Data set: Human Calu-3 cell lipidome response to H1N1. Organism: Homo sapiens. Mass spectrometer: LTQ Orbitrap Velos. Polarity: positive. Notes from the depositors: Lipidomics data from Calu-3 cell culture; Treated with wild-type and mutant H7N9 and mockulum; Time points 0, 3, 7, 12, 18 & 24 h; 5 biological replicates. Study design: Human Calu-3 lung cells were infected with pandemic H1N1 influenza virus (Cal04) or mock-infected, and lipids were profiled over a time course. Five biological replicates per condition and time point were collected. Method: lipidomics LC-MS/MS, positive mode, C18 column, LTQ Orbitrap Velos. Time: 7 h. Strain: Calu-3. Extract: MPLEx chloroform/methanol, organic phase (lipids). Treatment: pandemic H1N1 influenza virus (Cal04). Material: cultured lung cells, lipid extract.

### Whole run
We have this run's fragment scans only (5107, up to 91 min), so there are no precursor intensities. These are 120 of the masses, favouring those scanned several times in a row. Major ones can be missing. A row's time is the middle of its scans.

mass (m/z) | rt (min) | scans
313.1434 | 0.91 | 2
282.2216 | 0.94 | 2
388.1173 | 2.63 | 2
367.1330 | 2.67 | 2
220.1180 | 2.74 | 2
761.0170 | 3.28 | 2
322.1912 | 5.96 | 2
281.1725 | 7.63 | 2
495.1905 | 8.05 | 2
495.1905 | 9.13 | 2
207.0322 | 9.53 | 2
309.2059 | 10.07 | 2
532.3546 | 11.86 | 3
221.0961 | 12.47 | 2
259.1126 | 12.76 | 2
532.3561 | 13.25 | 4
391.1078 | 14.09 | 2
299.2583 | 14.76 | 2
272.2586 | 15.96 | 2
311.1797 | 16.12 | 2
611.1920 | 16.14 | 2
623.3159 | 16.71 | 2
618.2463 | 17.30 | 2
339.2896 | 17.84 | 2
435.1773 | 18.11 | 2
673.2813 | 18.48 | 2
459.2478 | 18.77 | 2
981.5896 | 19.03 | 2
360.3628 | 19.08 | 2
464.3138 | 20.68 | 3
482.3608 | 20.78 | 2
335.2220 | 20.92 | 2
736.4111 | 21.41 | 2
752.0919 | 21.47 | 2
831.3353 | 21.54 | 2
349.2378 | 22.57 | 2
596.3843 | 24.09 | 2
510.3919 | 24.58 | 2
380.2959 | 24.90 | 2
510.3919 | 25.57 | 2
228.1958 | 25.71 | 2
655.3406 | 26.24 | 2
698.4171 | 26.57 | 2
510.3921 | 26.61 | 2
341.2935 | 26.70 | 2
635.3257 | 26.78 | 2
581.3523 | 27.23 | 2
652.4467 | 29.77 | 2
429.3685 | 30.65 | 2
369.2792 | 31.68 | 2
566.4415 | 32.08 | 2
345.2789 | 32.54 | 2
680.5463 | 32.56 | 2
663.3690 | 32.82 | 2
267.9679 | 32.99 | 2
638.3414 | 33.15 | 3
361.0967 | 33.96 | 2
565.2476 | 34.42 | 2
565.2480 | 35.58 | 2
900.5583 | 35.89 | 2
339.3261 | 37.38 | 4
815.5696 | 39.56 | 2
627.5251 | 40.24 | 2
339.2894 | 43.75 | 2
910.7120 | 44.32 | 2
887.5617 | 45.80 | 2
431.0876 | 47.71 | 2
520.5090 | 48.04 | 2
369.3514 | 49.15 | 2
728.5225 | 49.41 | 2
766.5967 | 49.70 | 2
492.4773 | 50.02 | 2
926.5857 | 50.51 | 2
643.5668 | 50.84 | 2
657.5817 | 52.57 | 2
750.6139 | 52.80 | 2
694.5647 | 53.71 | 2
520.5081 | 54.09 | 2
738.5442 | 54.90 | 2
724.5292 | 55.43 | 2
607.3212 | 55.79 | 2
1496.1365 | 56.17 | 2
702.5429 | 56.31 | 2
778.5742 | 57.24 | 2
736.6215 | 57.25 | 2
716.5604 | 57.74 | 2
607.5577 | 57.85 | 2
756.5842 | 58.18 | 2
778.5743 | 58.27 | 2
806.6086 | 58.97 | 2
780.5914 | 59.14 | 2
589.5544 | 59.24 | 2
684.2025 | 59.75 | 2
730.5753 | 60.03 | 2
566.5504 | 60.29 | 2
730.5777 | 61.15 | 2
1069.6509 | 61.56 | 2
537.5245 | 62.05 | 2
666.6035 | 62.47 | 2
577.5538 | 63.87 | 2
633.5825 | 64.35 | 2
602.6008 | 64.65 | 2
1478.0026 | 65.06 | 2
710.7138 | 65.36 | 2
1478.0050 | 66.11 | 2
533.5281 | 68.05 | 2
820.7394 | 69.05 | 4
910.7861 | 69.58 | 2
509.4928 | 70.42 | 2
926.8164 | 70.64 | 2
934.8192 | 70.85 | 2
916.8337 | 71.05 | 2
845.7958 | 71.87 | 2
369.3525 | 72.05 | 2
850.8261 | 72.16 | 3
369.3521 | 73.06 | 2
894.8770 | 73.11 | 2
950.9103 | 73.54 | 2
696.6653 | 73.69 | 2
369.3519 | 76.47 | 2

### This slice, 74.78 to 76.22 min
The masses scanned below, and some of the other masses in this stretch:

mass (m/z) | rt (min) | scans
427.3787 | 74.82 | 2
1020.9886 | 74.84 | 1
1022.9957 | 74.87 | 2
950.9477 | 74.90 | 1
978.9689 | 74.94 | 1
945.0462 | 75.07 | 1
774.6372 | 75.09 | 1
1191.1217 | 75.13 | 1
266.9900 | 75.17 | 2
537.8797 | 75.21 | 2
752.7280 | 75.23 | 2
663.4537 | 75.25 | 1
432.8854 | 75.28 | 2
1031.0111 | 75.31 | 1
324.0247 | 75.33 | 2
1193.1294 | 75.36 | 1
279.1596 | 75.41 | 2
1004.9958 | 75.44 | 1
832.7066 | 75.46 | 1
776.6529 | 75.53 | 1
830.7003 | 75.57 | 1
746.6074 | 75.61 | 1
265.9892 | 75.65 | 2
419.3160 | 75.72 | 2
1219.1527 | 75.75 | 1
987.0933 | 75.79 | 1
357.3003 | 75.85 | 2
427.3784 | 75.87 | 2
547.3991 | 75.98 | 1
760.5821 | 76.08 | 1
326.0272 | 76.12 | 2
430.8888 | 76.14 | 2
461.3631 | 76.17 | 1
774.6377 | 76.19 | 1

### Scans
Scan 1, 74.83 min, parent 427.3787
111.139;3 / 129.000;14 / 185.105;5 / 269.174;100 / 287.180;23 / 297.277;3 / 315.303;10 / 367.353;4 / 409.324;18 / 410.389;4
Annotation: Ion formula C26H51O4+; adduct and structure open. This scan alone may not settle the call. Some main peaks are unassigned, so the spectrum may be mixed.

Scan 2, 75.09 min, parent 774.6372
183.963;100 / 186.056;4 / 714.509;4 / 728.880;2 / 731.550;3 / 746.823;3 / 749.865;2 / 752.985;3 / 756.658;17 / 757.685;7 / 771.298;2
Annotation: Ion formula probably C44H89NO7P+.

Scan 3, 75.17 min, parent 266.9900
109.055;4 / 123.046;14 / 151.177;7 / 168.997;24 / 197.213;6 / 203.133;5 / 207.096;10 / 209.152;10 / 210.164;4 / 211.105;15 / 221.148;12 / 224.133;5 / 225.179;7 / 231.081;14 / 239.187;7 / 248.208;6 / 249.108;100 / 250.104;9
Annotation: Reads as inorganic or metal-containing ion. This scan alone may not settle the call.

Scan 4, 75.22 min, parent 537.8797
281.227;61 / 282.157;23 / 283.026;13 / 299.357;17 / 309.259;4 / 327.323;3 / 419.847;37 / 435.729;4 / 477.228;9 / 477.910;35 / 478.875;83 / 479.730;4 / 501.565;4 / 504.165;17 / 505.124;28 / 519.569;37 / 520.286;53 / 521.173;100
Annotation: Reads as inorganic or metal-containing ion. This scan alone may not settle the call.

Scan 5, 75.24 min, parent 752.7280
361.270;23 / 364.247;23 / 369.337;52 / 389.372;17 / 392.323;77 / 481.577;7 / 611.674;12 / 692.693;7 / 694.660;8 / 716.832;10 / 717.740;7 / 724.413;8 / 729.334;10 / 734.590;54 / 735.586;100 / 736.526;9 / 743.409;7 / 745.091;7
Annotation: Ion formula probably C51H94NO2+. Some main peaks are unassigned, so the spectrum may be mixed.

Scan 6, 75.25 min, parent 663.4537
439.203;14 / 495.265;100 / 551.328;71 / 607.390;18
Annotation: [M+H]+ of C42H63O4P, probably Tris(2,4-di-tert-butylphenyl)phosphate, CC(C)(C)c1ccc(OP(=O)(Oc2ccc(C(C)(C)C)cc2C(C)(C)C)Oc2ccc(C(C)(C)C)cc2C(C)(C)C)c(C(C)(C)C)c1. Likely class: Organic phosphoric acids and derivatives.
Possible structures for C42H63O4P [M+H]+ (probability):
0.80 Tris(2,4-di-tert-butylphenyl)phosphate, CC(C)(C)c1ccc(OP(=O)(Oc2ccc(C(C)(C)C)cc2C(C)(C)C)Oc2ccc(C(C)(C)C)cc2C(C)(C)C)c(C(C)(C)C)c1
0.04 tris(3,5-ditert-butylphenyl) phosphate, CC(C)(C)c1cc(OP(=O)(Oc2cc(C(C)(C)C)cc(C(C)(C)C)c2)Oc2cc(C(C)(C)C)cc(C(C)(C)C)c2)cc(C(C)(C)C)c1
0.16 something else
Peak formulas, by exact mass:
607.390 C38H56O4P+ (C4H8 lost)
551.328 C34H48O4P+ (C8H16 lost)
495.265 C30H40O4P+ (C12H24 lost)
439.203 C26H32O4P+

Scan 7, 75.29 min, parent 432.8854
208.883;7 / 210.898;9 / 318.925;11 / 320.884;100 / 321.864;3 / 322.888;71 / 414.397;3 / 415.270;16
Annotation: Reads as inorganic or metal-containing ion. This scan alone may not settle the call.

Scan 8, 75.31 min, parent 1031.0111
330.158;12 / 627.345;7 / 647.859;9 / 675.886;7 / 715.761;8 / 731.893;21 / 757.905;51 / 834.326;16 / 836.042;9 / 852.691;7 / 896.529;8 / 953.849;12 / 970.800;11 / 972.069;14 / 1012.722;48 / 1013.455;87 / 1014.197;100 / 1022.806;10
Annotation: Ion formula probably C67H132NO5+. This scan alone may not settle the call. Some main peaks are unassigned, so the spectrum may be mixed.

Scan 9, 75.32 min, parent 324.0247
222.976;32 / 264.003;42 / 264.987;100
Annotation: Mass differences fit C2H4O2 to 264.003. Tentative formulas, best first: C11H12NNaO7P+, score 0.21. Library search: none.

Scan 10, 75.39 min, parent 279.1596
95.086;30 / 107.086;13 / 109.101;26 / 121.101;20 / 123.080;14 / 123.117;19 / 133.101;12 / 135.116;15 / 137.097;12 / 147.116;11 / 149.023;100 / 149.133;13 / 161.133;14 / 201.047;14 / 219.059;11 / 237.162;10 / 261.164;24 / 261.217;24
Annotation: Ion C16H23O4+, likely [M+H]+ of C16H22O4; structure open. Likely class: Benzene and substituted derivatives.
Peak formulas, by exact mass:
149.133 C11H17+ (C5H6O4 lost)
149.023 C8H5O3+ (C8H18O lost)
147.116 C11H15+ (C5H8O4 lost)
137.097 C9H13O+ (C7H10O3 lost)
135.116 C10H15+ (C6H8O4 lost)
133.101 C10H13+ (C6H10O4 lost)
123.117 C9H15+ (C7H8O4 lost)
123.080 C8H11O+ (C8H12O3 lost)
121.101 C9H13+ (C7H10O4 lost)
109.101 C8H13+ (C8H10O4 lost)
107.086 C8H11+ (C8H12O4 lost)
95.086 C7H11+ (C9H12O4 lost)

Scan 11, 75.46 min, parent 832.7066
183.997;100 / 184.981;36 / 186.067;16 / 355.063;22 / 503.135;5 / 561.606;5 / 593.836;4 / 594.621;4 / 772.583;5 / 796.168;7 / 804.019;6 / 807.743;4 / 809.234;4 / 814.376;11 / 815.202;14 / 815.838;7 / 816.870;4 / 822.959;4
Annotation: Ion formula probably C48H97NO7P+. What was isolated is the M+2 isotope of that ion.

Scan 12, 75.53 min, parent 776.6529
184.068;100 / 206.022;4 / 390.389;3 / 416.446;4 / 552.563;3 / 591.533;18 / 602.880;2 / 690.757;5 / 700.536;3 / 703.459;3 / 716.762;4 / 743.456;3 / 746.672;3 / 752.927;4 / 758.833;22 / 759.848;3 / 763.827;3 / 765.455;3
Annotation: Ion formula probably C44H91NO7P+.

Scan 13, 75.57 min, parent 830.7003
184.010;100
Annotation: Ion formula probably C48H97NO7P+. This scan alone may not settle the call. Some main peaks are unassigned, so the spectrum may be mixed.

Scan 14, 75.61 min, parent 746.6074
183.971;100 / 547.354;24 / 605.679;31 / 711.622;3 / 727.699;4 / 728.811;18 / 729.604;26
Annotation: Ion formula probably C42H85NO7P+. This scan alone may not settle the call. Some main peaks are unassigned, so the spectrum may be mixed.

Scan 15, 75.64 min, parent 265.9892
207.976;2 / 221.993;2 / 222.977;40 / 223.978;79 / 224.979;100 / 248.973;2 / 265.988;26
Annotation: Reads as inorganic or metal-containing ion.

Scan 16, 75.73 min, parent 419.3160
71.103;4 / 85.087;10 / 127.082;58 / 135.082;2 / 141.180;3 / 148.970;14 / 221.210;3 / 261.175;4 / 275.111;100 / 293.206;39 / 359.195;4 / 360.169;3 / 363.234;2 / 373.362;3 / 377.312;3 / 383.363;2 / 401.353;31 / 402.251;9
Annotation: Ion formula probably C26H43O4+. This scan alone may not settle the call. Some main peaks are unassigned, so the spectrum may be mixed.

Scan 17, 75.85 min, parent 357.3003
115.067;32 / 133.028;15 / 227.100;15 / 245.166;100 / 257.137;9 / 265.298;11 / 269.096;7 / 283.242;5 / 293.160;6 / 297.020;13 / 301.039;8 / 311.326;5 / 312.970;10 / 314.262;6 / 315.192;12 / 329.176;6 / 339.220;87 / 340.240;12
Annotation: Ion formula C21H41O4+; adduct and structure open. This scan alone may not settle the call. Some main peaks are unassigned, so the spectrum may be mixed.

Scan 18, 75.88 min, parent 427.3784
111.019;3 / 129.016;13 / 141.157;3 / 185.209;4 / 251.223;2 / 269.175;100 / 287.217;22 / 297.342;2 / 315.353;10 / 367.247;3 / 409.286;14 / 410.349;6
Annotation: Ion formula C26H51O4+; adduct and structure open. This scan alone may not settle the call. Some main peaks are unassigned, so the spectrum may be mixed.

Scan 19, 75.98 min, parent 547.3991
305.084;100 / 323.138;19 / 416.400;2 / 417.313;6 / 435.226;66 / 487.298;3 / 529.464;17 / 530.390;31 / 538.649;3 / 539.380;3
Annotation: Ion formula C33H55O6+; adduct and structure open. This scan alone may not settle the call. Some main peaks are unassigned, so the spectrum may be mixed.

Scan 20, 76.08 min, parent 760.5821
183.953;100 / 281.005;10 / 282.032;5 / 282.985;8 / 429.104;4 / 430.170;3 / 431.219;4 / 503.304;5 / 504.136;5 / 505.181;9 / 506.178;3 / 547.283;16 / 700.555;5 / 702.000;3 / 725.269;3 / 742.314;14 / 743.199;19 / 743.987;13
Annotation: Ion formula probably C42H83NO8P+. This scan alone may not settle the call. Some main peaks are unassigned, so the spectrum may be mixed.

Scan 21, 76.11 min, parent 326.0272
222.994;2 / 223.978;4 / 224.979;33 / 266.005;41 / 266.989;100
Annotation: Reads as inorganic or metal-containing ion. This scan alone may not settle the call.

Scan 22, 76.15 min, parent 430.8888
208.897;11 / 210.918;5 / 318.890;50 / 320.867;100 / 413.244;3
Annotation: Reads as inorganic or metal-containing ion. This scan alone may not settle the call.

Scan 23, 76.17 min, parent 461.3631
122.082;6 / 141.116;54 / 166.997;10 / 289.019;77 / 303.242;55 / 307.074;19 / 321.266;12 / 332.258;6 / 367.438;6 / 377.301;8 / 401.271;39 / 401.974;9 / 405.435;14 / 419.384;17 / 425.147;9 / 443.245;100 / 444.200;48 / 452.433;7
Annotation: Ion formula probably C29H49O4+. This scan alone may not settle the call. Some main peaks are unassigned, so the spectrum may be mixed.

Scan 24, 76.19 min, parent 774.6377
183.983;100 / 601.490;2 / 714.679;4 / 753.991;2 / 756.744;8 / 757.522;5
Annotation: Ion formula probably C44H89NO7P+. This scan alone may not settle the call.

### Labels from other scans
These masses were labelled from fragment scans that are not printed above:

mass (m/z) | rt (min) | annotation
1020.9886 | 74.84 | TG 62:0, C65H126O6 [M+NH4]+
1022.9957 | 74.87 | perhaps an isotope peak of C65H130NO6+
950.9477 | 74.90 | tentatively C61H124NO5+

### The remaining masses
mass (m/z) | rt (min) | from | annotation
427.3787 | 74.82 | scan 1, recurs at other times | probably C26H51O4+ (the spectrum may be mixed) (perhaps background, or a peak's tail)
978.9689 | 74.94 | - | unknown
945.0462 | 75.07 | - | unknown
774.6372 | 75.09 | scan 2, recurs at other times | tentatively C44H89NO7P+ (perhaps background, or a peak's tail)
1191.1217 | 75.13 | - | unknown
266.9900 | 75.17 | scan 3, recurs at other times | probably an inorganic or metal-containing ion (perhaps background, or a peak's tail)
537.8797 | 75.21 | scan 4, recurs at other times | probably an inorganic or metal-containing ion (perhaps background, or a peak's tail)
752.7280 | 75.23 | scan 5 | tentatively C51H94NO2+ (the spectrum may be mixed)
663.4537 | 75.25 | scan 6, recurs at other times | likely Tris(2,4-di-tert-butylphenyl)phosphate, C42H63O4P [M+H]+, usually a lab contaminant (perhaps background, or a peak's tail)
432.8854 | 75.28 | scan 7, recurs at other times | probably an inorganic or metal-containing ion (perhaps background, or a peak's tail)
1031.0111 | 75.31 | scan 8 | tentatively C67H132NO5+ (the spectrum may be mixed)
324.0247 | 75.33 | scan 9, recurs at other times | unknown (perhaps background, or a peak's tail)
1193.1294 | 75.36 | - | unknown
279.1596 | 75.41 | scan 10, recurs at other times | probably C16H22O4 [M+H]+ (perhaps background, or a peak's tail)
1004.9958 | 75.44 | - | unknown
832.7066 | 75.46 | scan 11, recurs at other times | perhaps an isotope peak of C48H97NO7P+ (perhaps background, or a peak's tail)
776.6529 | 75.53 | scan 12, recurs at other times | tentatively C44H91NO7P+ (perhaps background, or a peak's tail)
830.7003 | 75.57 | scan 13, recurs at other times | tentatively C48H97NO7P+ (the spectrum may be mixed) (perhaps background, or a peak's tail)
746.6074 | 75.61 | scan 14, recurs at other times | tentatively C42H85NO7P+ (the spectrum may be mixed) (perhaps background, or a peak's tail)
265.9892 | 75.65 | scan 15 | probably an inorganic or metal-containing ion
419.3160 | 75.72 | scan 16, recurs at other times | tentatively C26H43O4+ (the spectrum may be mixed) (perhaps background, or a peak's tail)
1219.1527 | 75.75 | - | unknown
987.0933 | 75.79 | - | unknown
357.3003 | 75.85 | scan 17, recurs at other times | probably C21H41O4+ (the spectrum may be mixed) (perhaps background, or a peak's tail)
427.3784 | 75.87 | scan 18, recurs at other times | probably C26H51O4+ (the spectrum may be mixed) (perhaps background, or a peak's tail)
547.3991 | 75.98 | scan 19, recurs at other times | probably C33H55O6+ (the spectrum may be mixed) (perhaps background, or a peak's tail)
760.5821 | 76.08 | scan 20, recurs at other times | tentatively C42H83NO8P+ (the spectrum may be mixed) (perhaps background, or a peak's tail)
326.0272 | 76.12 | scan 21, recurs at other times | probably an inorganic or metal-containing ion (perhaps background, or a peak's tail)
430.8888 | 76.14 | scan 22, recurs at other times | probably an inorganic or metal-containing ion (perhaps background, or a peak's tail)
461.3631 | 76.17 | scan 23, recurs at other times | tentatively C29H49O4+ (the spectrum may be mixed) (perhaps background, or a peak's tail)
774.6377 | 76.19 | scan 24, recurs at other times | tentatively C44H89NO7P+ (perhaps background, or a peak's tail)